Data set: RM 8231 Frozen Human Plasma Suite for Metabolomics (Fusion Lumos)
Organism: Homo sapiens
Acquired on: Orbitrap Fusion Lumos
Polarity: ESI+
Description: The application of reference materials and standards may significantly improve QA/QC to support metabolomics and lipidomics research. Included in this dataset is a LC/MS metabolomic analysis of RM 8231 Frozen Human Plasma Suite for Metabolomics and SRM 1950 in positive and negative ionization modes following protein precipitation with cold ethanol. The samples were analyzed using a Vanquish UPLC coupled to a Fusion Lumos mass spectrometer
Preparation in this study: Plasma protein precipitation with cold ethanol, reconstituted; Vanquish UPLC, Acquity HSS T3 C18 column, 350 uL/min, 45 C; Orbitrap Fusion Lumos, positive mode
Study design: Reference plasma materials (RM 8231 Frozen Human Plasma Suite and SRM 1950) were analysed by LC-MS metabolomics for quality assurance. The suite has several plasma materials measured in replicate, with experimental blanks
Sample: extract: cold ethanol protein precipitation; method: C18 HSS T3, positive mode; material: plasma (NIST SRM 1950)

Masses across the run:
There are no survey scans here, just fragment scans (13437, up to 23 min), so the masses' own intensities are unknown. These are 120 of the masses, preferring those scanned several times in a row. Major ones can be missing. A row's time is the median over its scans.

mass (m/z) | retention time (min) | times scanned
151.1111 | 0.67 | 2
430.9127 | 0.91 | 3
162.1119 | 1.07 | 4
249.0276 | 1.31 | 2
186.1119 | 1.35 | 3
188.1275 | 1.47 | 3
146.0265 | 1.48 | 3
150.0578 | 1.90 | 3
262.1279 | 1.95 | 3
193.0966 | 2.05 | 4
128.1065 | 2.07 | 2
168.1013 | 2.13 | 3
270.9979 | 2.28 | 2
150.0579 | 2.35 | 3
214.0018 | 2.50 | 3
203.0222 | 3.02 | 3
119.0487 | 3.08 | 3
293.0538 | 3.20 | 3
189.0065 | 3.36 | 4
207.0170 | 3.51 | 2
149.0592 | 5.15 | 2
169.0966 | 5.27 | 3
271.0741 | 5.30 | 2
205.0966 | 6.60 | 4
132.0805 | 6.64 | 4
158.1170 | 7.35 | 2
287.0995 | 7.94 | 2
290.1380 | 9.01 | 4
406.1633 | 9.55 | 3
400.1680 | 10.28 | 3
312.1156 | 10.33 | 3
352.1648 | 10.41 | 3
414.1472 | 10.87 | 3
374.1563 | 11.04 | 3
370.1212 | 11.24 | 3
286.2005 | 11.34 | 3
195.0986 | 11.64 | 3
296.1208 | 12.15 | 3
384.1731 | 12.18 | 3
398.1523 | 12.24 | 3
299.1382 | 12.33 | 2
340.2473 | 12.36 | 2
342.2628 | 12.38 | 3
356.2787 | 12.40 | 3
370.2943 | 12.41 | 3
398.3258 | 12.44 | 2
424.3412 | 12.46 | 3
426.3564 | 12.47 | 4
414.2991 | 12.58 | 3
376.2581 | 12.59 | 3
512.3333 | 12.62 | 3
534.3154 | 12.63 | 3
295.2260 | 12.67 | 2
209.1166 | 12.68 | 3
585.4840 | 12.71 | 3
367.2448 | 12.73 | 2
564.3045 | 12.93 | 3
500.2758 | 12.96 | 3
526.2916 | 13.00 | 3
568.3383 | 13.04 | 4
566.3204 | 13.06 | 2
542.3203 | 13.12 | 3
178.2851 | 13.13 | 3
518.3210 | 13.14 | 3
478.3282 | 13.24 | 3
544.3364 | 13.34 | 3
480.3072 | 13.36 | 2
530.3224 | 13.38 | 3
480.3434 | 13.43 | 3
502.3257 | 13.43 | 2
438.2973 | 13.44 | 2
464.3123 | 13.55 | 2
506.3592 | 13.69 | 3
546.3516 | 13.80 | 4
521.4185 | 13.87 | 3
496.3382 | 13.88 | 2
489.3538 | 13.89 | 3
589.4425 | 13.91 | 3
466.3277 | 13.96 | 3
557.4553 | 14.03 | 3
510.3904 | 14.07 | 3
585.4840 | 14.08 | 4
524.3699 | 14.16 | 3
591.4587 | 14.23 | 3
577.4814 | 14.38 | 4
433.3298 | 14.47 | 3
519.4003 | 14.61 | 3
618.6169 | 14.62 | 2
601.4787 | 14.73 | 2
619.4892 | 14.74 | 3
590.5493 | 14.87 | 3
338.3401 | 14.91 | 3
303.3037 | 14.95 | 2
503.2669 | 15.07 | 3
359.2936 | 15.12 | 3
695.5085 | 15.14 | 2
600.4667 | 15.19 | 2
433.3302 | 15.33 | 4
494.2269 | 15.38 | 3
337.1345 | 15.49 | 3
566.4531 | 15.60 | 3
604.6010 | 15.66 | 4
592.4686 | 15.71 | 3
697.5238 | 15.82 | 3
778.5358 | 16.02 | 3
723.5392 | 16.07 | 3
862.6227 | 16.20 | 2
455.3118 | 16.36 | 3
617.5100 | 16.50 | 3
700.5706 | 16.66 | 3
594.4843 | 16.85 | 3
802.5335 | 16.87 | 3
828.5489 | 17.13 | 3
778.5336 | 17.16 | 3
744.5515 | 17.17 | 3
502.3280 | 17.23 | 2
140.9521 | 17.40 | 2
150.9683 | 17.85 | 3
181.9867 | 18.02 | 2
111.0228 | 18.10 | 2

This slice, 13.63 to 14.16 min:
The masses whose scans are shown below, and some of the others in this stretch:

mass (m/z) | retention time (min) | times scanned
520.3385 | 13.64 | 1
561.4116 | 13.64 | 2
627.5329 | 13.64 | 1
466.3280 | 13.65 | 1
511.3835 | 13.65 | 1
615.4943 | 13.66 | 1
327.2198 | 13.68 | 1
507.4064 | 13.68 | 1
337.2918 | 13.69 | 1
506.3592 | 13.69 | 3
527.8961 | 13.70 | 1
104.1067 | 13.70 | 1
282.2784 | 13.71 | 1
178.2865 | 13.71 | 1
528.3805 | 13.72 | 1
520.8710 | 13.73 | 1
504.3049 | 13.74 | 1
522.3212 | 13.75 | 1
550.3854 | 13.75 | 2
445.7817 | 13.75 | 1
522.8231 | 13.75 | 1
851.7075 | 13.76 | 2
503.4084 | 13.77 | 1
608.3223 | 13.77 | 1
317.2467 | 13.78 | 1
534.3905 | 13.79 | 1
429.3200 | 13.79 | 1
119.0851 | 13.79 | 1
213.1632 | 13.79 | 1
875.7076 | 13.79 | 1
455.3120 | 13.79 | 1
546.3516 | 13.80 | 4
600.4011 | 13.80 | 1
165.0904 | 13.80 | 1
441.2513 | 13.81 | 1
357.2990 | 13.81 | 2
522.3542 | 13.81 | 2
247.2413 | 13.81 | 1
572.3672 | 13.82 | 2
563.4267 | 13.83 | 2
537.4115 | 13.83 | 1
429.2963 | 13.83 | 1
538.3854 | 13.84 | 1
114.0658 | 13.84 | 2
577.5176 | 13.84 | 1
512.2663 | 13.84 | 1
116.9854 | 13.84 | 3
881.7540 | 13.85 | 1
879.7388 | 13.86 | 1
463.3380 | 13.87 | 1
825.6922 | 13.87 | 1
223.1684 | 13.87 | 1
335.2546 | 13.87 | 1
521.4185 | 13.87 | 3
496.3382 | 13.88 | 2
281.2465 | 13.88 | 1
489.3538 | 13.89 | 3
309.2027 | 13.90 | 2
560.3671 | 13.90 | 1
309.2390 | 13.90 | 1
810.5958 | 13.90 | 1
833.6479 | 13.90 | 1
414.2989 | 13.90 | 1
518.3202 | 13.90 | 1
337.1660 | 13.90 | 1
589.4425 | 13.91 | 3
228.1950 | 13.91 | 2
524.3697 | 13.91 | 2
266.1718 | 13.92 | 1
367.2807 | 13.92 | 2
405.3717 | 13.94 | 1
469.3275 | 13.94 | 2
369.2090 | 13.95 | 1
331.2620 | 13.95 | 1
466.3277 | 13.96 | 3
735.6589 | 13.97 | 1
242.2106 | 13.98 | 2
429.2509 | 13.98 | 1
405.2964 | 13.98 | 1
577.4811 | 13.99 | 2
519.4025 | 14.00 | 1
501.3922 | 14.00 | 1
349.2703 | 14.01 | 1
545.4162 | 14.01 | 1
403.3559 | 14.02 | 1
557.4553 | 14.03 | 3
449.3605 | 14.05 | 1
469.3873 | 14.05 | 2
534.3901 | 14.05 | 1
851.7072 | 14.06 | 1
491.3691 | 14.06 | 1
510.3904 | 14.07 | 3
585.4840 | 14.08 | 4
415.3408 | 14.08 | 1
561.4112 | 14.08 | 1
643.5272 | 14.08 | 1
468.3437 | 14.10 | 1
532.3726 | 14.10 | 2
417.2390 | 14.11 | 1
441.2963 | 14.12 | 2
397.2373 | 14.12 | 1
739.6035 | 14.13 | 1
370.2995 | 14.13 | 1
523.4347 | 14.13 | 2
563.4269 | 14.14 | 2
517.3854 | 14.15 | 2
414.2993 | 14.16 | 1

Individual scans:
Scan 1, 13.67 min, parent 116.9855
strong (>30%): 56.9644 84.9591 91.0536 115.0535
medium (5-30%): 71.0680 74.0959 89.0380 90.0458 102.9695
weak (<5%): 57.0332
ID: Reads as inorganic or metal-containing ion.

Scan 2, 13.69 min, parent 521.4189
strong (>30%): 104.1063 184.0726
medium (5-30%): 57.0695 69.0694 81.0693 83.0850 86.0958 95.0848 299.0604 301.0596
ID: Low-mass fragments fit 104.1063 C5H14NO+, 95.0848 C7H11+, 86.0958 C5H12N+, 83.0850 C6H11+, 81.0693 C6H9+, 69.0694 C5H9+, 57.0695 C4H9+. Possible markers: 104.1063 (choline). Formula: undetermined. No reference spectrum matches.

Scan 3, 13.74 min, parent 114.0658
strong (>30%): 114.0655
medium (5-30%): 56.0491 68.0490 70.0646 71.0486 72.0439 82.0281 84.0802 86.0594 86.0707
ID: Likely formula C4H7N3O ([M+H]+, ion C4H8N3O+).

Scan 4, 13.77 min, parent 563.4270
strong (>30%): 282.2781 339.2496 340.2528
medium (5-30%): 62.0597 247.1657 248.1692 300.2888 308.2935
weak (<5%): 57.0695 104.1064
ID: Ion formula probably C32H60NaO6+. Another ion of the same compound would help confirm this. Some main peaks are unassigned, so the spectrum may be mixed.

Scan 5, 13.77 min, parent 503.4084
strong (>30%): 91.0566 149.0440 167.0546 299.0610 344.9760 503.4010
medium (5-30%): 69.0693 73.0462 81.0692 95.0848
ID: Low-mass fragments fit 149.0440 C5H9O5+, 95.0848 C7H11+, 81.0692 C6H9+, 69.0693 C5H9+. Formula: undetermined. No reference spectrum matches.

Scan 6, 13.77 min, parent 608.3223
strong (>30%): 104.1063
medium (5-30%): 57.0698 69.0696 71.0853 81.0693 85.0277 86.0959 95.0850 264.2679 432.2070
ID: Low-mass fragments fit 104.1063 C5H14NO+, 95.0850 C7H11+, 86.0959 C5H12N+, 85.0277 C4H5O2+, 81.0693 C6H9+, 71.0853 C5H11+, 69.0696 C5H9+, 57.0698 C4H9+. Possible markers: 104.1063 (choline). Formula: undetermined. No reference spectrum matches.

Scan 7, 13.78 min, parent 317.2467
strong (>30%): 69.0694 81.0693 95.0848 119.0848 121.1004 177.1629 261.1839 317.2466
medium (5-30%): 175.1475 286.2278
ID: Composition C21H33O2+; not identified further.
Peak assignments: m/z 69.0694 C5H9+; m/z 81.0693 C6H9+; m/z 95.0848 C7H11+; m/z 119.0848 C9H11+; m/z 121.1004 C9H13+; m/z 175.1475 C13H19+; m/z 177.1629 C13H21+; m/z 261.1839 C17H25O2+; m/z 286.2278 C20H30O+•; m/z 317.2466 precursor

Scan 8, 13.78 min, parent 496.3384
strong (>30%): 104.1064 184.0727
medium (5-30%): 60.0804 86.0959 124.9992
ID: Level 3: LPC 16:0 | C24H50NO7P | [M+H]+. The spectrum gives chain length, not branching or attachment site.
Peak assignments: m/z 60.0804 C3H10N+; m/z 86.0959 C5H12N+; m/z 104.1064 C5H14NO+; m/z 124.9992 C2H6O4P+; m/z 184.0727 C5H15NO4P+

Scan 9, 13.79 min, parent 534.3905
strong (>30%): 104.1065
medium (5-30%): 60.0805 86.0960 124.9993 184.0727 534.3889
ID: Composition C28H57NO6P+; not identified further. Likely class: Glycerophospholipids.
Peak assignments: m/z 60.0805 C3H10N+; m/z 86.0960 C5H12N+; m/z 104.1065 C5H14NO+; m/z 124.9993 C2H6O4P+; m/z 184.0727 C5H15NO4P+; m/z 534.3889 precursor

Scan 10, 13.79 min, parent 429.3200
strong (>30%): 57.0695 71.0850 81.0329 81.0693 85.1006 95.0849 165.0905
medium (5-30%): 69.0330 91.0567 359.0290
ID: Likely formula C24H44O6 ([M+H]+, ion C24H45O6+).
Ranked candidates for C24H44O6 [M+H]+: Stearolac, CCCCCCCCCCCCCCCCCC(=O)OC(C)C(=O)OC(C)C(=O)O: 35%; not listed: 65%
Peak assignments: m/z 57.0695 C4H9+; m/z 69.0330 C4H5O+; m/z 71.0850 C5H11+; m/z 81.0329 C5H5O+; m/z 81.0693 C6H9+; m/z 85.1006 C6H13+; m/z 95.0849 C7H11+; m/z 165.0905 C10H13O2+

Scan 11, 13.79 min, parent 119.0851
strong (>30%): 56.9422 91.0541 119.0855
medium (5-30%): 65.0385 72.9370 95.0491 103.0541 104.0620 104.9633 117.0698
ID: Ion formula probably C9H11+.
Peak assignments: m/z 65.0385 C5H5+; m/z 91.0541 C7H7+; m/z 103.0541 C8H7+; m/z 104.0620 C8H8+•; m/z 119.0855 precursor

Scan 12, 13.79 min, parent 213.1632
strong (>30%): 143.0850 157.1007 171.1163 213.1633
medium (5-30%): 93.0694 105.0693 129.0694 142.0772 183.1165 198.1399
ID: Composition C16H21+; not identified further.
Peak assignments: m/z 93.0694 C7H9+; m/z 105.0693 C8H9+; m/z 129.0694 C10H9+; m/z 142.0772 C11H10+•; m/z 143.0850 C11H11+; m/z 157.1007 C12H13+; m/z 171.1163 C13H15+; m/z 183.1165 C14H15+; m/z 198.1399 C15H18+•; m/z 213.1633 precursor

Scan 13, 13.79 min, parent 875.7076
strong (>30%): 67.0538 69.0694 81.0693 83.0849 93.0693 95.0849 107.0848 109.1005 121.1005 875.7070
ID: Ion formula probably C55H96NaO6+.
Peak assignments: m/z 67.0538 C5H7+; m/z 69.0694 C5H9+; m/z 81.0693 C6H9+; m/z 83.0849 C6H11+; m/z 93.0693 C7H9+; m/z 95.0849 C7H11+; m/z 107.0848 C8H11+; m/z 109.1005 C8H13+; m/z 121.1005 C9H13+; m/z 875.7070 precursor

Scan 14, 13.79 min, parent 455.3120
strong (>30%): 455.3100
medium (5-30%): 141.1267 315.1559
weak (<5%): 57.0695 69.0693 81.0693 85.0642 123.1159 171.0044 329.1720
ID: Likely formula C27H44O4 ([M+Na]+, ion C27H44NaO4+). Likely class: Benzene and substituted derivatives.
Peak assignments: m/z 57.0695 C4H9+; m/z 69.0693 C5H9+; m/z 81.0693 C6H9+; m/z 85.0642 C5H9O+; m/z 123.1159 C9H15+; m/z 141.1267 C9H17O+; m/z 455.3100 precursor

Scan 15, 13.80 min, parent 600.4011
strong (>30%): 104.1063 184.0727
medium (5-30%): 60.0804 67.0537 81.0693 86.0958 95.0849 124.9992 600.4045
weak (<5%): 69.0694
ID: LPC 24:4, C32H58NO7P, [M+H]+; lysophosphatidylcholine by its class-specific fragments. Double-bond position and branching are not determined.
Peak assignments: m/z 60.0804 C3H10N+; m/z 67.0537 C5H7+; m/z 69.0694 C5H9+; m/z 81.0693 C6H9+; m/z 86.0958 C5H12N+; m/z 95.0849 C7H11+; m/z 104.1063 C5H14NO+; m/z 124.9992 C2H6O4P+; m/z 184.0727 C5H15NO4P+; m/z 600.4045 precursor

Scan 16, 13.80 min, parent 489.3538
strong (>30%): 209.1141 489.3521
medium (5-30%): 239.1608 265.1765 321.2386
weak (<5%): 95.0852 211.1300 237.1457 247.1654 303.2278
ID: Ion formula probably C28H50NaO5+.
Peak assignments: m/z 95.0852 C7H11+; m/z 209.1141 C10H18NaO3+; m/z 211.1300 C10H20NaO3+; m/z 239.1608 C12H24NaO3+; m/z 247.1654 C14H24NaO2+; m/z 265.1765 C14H26NaO3+; m/z 303.2278 C18H32NaO2+; m/z 321.2386 C18H34NaO3+; m/z 489.3521 precursor

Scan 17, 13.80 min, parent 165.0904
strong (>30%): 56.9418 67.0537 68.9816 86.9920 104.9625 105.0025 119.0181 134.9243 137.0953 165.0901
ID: Composition C10H13O2+; not identified further. A better scan would help confirm this.

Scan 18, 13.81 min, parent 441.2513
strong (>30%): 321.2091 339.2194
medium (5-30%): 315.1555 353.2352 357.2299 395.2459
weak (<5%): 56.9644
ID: Formula candidates: C20H43O6P2+ 0.47; C21H37N4O4S+ 0.14. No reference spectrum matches.

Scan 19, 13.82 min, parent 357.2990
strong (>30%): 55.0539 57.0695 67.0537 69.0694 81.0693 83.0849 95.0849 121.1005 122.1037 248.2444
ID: [M+H]+ of C21H40O4. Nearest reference: MG 18:1; the fit is partial. The chain is known only by its carbons and double bonds. Class: monoacylglycerol.
Peak assignments: m/z 55.0539 C4H7+; m/z 57.0695 C4H9+; m/z 67.0537 C5H7+; m/z 69.0694 C5H9+; m/z 81.0693 C6H9+; m/z 83.0849 C6H11+; m/z 95.0849 C7H11+; m/z 121.1005 C9H13+

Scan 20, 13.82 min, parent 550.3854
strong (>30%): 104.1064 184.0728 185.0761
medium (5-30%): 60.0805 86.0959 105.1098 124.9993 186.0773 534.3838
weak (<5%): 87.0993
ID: Level 3: LPC 20:1 | C28H56NO7P | [M+H]+. The chain is known only by its carbons and double bonds.
Peak assignments: m/z 60.0805 C3H10N+; m/z 86.0959 C5H12N+; m/z 104.1064 C5H14NO+; m/z 124.9993 C2H6O4P+; m/z 184.0728 C5H15NO4P+

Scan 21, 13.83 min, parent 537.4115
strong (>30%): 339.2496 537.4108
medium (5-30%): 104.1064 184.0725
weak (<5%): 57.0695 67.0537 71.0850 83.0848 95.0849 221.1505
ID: Low-mass fragments fit 104.1064 C5H14NO+, 95.0849 C7H11+, 71.0850 C5H11+, 67.0537 C5H7+, 57.0695 C4H9+. Formula: undetermined. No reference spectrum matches.

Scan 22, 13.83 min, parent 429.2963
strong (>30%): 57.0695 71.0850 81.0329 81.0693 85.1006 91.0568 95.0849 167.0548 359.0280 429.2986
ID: Low-mass fragments fit 95.0849 C7H11+, 85.1006 C6H13+, 81.0693 C6H9+, 81.0329 C5H5O+, 71.0850 C5H11+, 57.0695 C4H9+. Formula candidates: C25H42NaO4+ 0.25. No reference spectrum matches.

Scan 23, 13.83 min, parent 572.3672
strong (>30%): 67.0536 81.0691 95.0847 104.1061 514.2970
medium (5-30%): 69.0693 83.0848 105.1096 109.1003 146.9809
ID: Elutes with scan 20, and the two masses fit one molecule, C28H56NO7P, as [M+H]+ there and [M+Na]+ here. Probably LPC 20:1, C28H56NO7P, as [M+Na]+. Another ion of the same compound would help confirm this.
Peak assignments: m/z 67.0536 C5H7+; m/z 69.0693 C5H9+; m/z 81.0691 C6H9+; m/z 83.0848 C6H11+; m/z 95.0847 C7H11+; m/z 104.1061 C5H14NO+; m/z 109.1003 C8H13+; m/z 146.9809 C2H5NaO4P+

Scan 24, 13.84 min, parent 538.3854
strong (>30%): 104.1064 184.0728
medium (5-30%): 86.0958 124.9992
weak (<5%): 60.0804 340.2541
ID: LPC 19:0, C27H56NO7P, [M+H]+; lysophosphatidylcholine by its class-specific fragments. The spectrum gives chain length, not branching or attachment site.
Peak assignments: m/z 86.0958 C5H12N+; m/z 104.1064 C5H14NO+; m/z 124.9992 C2H6O4P+; m/z 184.0728 C5H15NO4P+

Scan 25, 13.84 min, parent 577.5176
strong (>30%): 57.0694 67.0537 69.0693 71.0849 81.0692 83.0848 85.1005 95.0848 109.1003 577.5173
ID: Composition C37H69O4+; not identified further.
Peak assignments: m/z 57.0694 C4H9+; m/z 67.0537 C5H7+; m/z 69.0693 C5H9+; m/z 71.0849 C5H11+; m/z 81.0692 C6H9+; m/z 83.0848 C6H11+; m/z 85.1005 C6H13+; m/z 95.0848 C7H11+; m/z 109.1003 C8H13+; m/z 577.5173 precursor

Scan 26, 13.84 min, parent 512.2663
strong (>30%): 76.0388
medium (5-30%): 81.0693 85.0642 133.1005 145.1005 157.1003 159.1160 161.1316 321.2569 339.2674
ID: Likely formula C26H41NO7S ([M+H]+, ion C26H42NO7S+). Likely class: Steroids and steroid derivatives.
Ranked candidates: CC(CCC(=O)NCC(=O)O)C1CCC2C3CC=C4CC(OS(=O)(=O)O)CCC4(C)C3CCC12C as [M+H]+: 16%; CC(CCC(=O)NCC(=O)O)C1CCC2C3C(O)CC4CC(OS(=O)(=O)O)CCC4(C)C3CCC12C as [M+H-H2O]+: 5%; not listed: 79%
Peak assignments: m/z 76.0388 C2H6NO2+; m/z 81.0693 C6H9+; m/z 85.0642 C5H9O+; m/z 133.1005 C10H13+; m/z 145.1005 C11H13+; m/z 157.1003 C12H13+; m/z 159.1160 C12H15+; m/z 161.1316 C12H17+

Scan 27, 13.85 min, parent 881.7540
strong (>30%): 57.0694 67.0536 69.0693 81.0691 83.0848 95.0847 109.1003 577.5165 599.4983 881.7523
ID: Likely formula C55H102O6 ([M+Na]+, ion C55H102NaO6+). Likely class: Glycerolipids.
Peak assignments: m/z 57.0694 C4H9+; m/z 67.0536 C5H7+; m/z 69.0693 C5H9+; m/z 81.0691 C6H9+; m/z 83.0848 C6H11+; m/z 95.0847 C7H11+; m/z 109.1003 C8H13+; m/z 577.5165 C37H69O4+; m/z 881.7523 precursor

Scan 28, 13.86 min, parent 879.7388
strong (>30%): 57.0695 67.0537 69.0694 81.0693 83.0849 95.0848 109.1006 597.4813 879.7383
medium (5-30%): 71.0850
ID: Likely formula C55H100O6 ([M+Na]+, ion C55H100NaO6+). Likely class: Glycerolipids.
Peak assignments: m/z 57.0695 C4H9+; m/z 67.0537 C5H7+; m/z 69.0694 C5H9+; m/z 71.0850 C5H11+; m/z 81.0693 C6H9+; m/z 83.0849 C6H11+; m/z 95.0848 C7H11+; m/z 109.1006 C8H13+; m/z 597.4813 C37H66NaO4+; m/z 879.7383 precursor

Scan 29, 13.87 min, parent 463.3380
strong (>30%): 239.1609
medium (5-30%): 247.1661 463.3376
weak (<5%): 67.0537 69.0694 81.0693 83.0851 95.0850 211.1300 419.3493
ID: Formula: undetermined. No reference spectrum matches.

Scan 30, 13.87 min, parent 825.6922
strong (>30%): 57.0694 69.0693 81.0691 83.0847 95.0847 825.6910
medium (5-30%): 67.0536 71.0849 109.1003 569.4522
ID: Ion formula probably C51H94NaO6+.
Peak assignments: m/z 57.0694 C4H9+; m/z 67.0536 C5H7+; m/z 69.0693 C5H9+; m/z 71.0849 C5H11+; m/z 81.0691 C6H9+; m/z 83.0847 C6H11+; m/z 95.0847 C7H11+; m/z 109.1003 C8H13+; m/z 569.4522 C35H62NaO4+; m/z 825.6910 precursor

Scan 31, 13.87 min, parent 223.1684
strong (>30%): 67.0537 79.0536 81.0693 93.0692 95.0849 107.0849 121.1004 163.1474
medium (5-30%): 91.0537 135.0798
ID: Composition C14H23O2+; not identified further.
Peak assignments: m/z 67.0537 C5H7+; m/z 79.0536 C6H7+; m/z 81.0693 C6H9+; m/z 91.0537 C7H7+; m/z 93.0692 C7H9+; m/z 95.0849 C7H11+; m/z 107.0849 C8H11+; m/z 121.1004 C9H13+; m/z 135.0798 C9H11O+; m/z 163.1474 C12H19+

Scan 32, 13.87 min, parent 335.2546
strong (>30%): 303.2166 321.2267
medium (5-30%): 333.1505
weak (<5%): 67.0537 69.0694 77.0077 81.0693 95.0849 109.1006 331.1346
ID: Composition C19H36NaO3+; not identified further. Another ion of the same compound would help confirm this. Some main peaks are unassigned, so the spectrum may be mixed.

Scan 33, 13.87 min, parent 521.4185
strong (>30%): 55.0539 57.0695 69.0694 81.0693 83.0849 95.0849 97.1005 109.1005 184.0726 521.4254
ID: Low-mass fragments fit 109.1005 C8H13+, 97.1005 C7H13+, 95.0849 C7H11+, 83.0849 C6H11+, 81.0693 C6H9+, 69.0694 C5H9+, 57.0695 C4H9+, 55.0539 C4H7+. Formula: undetermined. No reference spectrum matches.

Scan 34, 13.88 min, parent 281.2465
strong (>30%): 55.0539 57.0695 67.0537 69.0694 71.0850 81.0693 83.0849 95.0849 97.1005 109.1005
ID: Composition C18H33O2+; not identified further. Likely class: Fatty Acyls.
Peak assignments: m/z 55.0539 C4H7+; m/z 57.0695 C4H9+; m/z 67.0537 C5H7+; m/z 69.0694 C5H9+; m/z 71.0850 C5H11+; m/z 81.0693 C6H9+; m/z 83.0849 C6H11+; m/z 95.0849 C7H11+; m/z 97.1005 C7H13+; m/z 109.1005 C8H13+

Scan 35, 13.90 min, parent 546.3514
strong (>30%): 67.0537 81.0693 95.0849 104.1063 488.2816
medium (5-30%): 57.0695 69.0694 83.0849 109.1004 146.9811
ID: Likely formula C26H54NO7P ([M+Na]+, ion C26H54NNaO7P+). Likely class: Glycerophospholipids.
Peak assignments: m/z 57.0695 C4H9+; m/z 67.0537 C5H7+; m/z 69.0694 C5H9+; m/z 81.0693 C6H9+; m/z 83.0849 C6H11+; m/z 95.0849 C7H11+; m/z 104.1063 C5H14NO+; m/z 109.1004 C8H13+; m/z 146.9811 C2H5NaO4P+

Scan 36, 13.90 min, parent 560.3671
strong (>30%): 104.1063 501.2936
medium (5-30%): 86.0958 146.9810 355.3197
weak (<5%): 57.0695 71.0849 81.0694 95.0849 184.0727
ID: Appears at about the same time as scan 24, and the two masses fit one molecule, C27H56NO7P, as [M+H]+ there and [M+Na]+ here. A weak lead: LPC 19:0, C27H56NO7P, [M+Na]+.
Peak assignments: m/z 86.0958 C5H12N+; m/z 104.1063 C5H14NO+; m/z 146.9810 C2H5NaO4P+; m/z 501.2936 C24H47NaO7P+

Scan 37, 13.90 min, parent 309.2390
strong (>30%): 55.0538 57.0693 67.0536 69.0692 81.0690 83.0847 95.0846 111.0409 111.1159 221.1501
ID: Low-mass fragments fit 111.1159 C8H15+, 95.0846 C7H11+, 83.0847 C6H11+, 81.0690 C6H9+, 69.0692 C5H9+, 67.0536 C5H7+, 57.0693 C4H9+, 55.0538 C4H7+. Formula: undetermined. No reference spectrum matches.

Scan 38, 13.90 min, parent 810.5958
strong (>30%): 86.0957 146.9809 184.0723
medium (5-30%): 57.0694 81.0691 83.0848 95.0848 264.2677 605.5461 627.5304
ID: A weak lead: PC 36:1, C44H86NO8P, [M+Na]+. Another ion of the same compound would help confirm this.
Peak assignments: m/z 57.0694 C4H9+; m/z 81.0691 C6H9+; m/z 83.0848 C6H11+; m/z 86.0957 C5H12N+; m/z 95.0848 C7H11+; m/z 146.9809 C2H5NaO4P+; m/z 264.2677 C18H34N+

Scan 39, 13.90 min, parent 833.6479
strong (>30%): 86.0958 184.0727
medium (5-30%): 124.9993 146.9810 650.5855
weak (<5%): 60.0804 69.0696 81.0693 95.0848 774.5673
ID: Ion formula probably C47H91N2NaO6P+.
Peak assignments: m/z 60.0804 C3H10N+; m/z 86.0958 C5H12N+; m/z 146.9810 C2H5NaO4P+

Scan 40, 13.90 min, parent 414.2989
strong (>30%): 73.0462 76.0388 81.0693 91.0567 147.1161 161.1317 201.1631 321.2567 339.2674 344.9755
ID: Likely glycodeoxycholic acid, CC(CCC(=O)NCC(=O)O)C1CCC2C3CCC4CC(O)CCC4(C)C3CC(O)C12C or a close isomer (C26H43NO5, [M+H-2H2O]+).
Ranked candidates: glycodeoxycholic acid, CC(CCC(=O)NCC(=O)O)C1CCC2C3CCC4CC(O)CCC4(C)C3CC(O)C12C as [M+H-2H2O]+: 27%; Glycoursodeoxycholic acid, CC(CCC(=O)NCC(=O)O)C1CCC2C3C(O)CC4CC(O)CCC4(C)C3CCC12C as [M+H-2H2O]+: 5%; CC(CCC(=O)NCC(=O)O)C1CCC2C3CC=C4CC(O)CCC4(C)C3CCC12C as [M+H-H2O]+: 4%; not listed: 64%
Peak assignments: m/z 76.0388 C2H6NO2+; m/z 81.0693 C6H9+; m/z 147.1161 C11H15+; m/z 161.1317 C12H17+; m/z 201.1631 C15H21+; m/z 321.2567 C24H33+

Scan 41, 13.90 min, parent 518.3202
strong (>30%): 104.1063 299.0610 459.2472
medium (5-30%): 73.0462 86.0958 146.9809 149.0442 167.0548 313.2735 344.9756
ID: Comes out with scan 8, and the two masses fit one molecule, C24H50NO7P, as [M+H]+ there and [M+Na]+ here. A weak lead: LPC 16:0, C24H50NO7P, [M+Na]+.

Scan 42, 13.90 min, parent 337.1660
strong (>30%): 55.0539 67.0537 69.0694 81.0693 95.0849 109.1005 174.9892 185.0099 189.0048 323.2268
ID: Reads as nickel adduct ion (NiC18H31O2+). A better scan would help confirm this.

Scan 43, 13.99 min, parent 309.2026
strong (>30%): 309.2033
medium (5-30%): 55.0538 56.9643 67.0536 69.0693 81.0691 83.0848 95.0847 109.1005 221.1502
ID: Likely formula C16H30O4 ([M+Na]+, ion C16H30NaO4+).
Peak assignments: m/z 55.0538 C4H7+; m/z 67.0536 C5H7+; m/z 69.0693 C5H9+; m/z 81.0691 C6H9+; m/z 83.0848 C6H11+; m/z 95.0847 C7H11+; m/z 109.1005 C8H13+; m/z 221.1502 C12H22NaO2+; m/z 309.2033 precursor

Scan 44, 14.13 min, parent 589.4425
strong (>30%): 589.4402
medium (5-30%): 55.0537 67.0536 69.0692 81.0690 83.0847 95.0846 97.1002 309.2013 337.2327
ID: Low-mass fragments fit 97.1002 C7H13+, 95.0846 C7H11+, 83.0847 C6H11+, 81.0690 C6H9+, 69.0692 C5H9+, 67.0536 C5H7+, 55.0537 C4H7+. Formula candidates: C34H62NaO6+ 0.40. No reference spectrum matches.

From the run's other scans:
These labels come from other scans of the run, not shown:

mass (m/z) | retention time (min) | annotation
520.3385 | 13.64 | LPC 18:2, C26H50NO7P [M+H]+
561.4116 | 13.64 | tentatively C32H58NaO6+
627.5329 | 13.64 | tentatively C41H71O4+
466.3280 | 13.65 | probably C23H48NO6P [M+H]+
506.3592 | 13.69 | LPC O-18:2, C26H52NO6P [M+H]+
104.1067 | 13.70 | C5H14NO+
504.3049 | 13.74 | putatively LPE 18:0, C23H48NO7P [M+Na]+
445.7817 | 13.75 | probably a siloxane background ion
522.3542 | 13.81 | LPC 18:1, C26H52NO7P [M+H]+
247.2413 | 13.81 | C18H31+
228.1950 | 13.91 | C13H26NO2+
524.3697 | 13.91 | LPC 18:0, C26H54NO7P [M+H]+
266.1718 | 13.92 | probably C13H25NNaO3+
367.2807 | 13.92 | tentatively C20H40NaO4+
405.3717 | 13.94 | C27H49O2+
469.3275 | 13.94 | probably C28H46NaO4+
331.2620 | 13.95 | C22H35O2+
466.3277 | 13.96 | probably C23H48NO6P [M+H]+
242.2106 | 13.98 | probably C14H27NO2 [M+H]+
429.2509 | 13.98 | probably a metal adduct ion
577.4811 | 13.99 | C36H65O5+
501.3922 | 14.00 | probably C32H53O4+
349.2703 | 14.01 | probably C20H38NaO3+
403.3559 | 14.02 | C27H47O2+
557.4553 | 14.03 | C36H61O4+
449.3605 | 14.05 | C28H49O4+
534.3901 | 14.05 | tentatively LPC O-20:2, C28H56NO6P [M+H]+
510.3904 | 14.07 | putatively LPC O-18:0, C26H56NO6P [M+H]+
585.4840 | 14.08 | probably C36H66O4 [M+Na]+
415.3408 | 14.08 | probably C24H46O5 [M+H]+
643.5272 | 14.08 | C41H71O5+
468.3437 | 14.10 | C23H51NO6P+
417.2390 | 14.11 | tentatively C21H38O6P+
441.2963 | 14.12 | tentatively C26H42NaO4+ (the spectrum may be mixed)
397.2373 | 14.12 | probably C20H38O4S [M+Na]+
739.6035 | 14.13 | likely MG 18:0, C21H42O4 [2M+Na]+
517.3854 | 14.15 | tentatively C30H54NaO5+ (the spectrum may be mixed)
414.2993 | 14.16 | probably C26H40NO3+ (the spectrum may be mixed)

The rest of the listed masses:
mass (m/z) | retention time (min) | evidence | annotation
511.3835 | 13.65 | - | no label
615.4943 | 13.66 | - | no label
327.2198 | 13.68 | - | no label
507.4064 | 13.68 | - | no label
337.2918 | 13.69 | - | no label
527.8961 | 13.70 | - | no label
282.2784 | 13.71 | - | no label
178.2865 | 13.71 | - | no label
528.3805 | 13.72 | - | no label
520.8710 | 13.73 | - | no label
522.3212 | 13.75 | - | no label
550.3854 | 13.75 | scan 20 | LPC 20:1, C28H56NO7P [M+H]+
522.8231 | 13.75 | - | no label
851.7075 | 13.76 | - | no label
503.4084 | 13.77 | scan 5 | no label
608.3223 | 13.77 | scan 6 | no label
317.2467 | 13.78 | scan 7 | C21H33O2+
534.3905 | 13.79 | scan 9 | C28H57NO6P+
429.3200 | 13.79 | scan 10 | probably C24H44O6 [M+H]+
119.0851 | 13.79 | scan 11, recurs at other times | tentatively C9H11+ (perhaps background, or a peak's tail)
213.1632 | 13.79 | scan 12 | C16H21+
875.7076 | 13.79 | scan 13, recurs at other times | tentatively C55H96NaO6+ (perhaps background, or a peak's tail)
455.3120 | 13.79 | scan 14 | probably C27H44O4 [M+Na]+
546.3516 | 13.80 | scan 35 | probably C26H54NO7P [M+Na]+
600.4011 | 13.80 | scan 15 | LPC 24:4, C32H58NO7P [M+H]+
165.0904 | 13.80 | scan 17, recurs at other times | probably C10H13O2+ (perhaps background, or a peak's tail)
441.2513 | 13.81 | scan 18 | no label
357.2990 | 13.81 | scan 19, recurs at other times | tentatively MG 18:1 or an isomer, C21H40O4 [M+H]+ (perhaps background, or a peak's tail)
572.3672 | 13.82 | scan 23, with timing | probably [M+Na]+ of the molecule that gives 550.3854 (LPC 20:1)
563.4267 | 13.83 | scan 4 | tentatively C32H60NaO6+ (the spectrum may be mixed)
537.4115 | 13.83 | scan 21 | no label
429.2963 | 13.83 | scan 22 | no label
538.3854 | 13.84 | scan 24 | LPC 19:0, C27H56NO7P [M+H]+
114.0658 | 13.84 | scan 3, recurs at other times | probably C4H7N3O [M+H]+ (perhaps background, or a peak's tail)
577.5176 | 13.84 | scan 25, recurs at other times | C37H69O4+ (perhaps background, or a peak's tail)
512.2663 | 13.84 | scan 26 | probably C26H41NO7S [M+H]+
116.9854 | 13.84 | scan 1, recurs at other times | probably an inorganic or metal-containing ion (perhaps background, or a peak's tail)
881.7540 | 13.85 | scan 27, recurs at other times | probably C55H102O6 [M+Na]+ (perhaps background, or a peak's tail)
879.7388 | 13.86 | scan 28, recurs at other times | probably C55H100O6 [M+Na]+ (perhaps background, or a peak's tail)
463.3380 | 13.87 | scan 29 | no label
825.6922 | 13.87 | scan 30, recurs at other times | tentatively C51H94NaO6+ (perhaps background, or a peak's tail)
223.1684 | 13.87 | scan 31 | C14H23O2+
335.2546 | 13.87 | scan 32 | probably C19H36NaO3+ (the spectrum may be mixed)
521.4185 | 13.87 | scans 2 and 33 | no label
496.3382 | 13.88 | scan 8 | LPC 16:0, C24H50NO7P [M+H]+
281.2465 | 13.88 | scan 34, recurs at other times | C18H33O2+ (perhaps background, or a peak's tail)
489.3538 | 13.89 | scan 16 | tentatively C28H50NaO5+
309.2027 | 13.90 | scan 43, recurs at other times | probably C16H30O4 [M+Na]+ (perhaps background, or a peak's tail)
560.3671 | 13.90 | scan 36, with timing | probably [M+Na]+ of the molecule that gives 538.3854 (LPC 19:0)
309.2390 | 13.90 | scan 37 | no label
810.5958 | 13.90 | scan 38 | tentatively PC 36:1, C44H86NO8P [M+Na]+
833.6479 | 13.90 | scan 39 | tentatively C47H91N2NaO6P+
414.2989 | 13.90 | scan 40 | likely glycodeoxycholic acid or an isomer, C26H43NO5 [M+H-2H2O]+
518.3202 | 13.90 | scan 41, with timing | probably [M+Na]+ of the molecule that gives 496.3382 (LPC 16:0)
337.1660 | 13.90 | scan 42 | probably a nickel adduct ion
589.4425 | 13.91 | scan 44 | no label
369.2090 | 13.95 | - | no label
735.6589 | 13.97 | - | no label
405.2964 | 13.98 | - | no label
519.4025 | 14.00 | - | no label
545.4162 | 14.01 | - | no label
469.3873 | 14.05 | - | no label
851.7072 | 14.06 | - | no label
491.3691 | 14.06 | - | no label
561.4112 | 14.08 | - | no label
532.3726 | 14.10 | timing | probably [M+Na]+ of the molecule that gives 510.3904 (putatively LPC O-18:0)
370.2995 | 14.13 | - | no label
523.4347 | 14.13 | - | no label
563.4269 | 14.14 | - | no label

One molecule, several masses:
- At 13.75 min, 2 masses probably come from one molecule, LPC 20:1 (C28H56NO7P): 550.3854 [M+H]+ and 572.3672 [M+Na]+.
- At 13.84 min, 2 masses probably come from one molecule, LPC 19:0 (C27H56NO7P): 538.3854 [M+H]+ and 560.3671 [M+Na]+.
- At 13.88 min, 2 masses probably come from one molecule, LPC 16:0 (C24H50NO7P): 496.3382 [M+H]+ and 518.3202 [M+Na]+.
- At 14.07 min, 2 masses probably come from one molecule, putatively LPC O-18:0 (C26H56NO6P): 510.3904 [M+H]+ and 532.3726 [M+Na]+.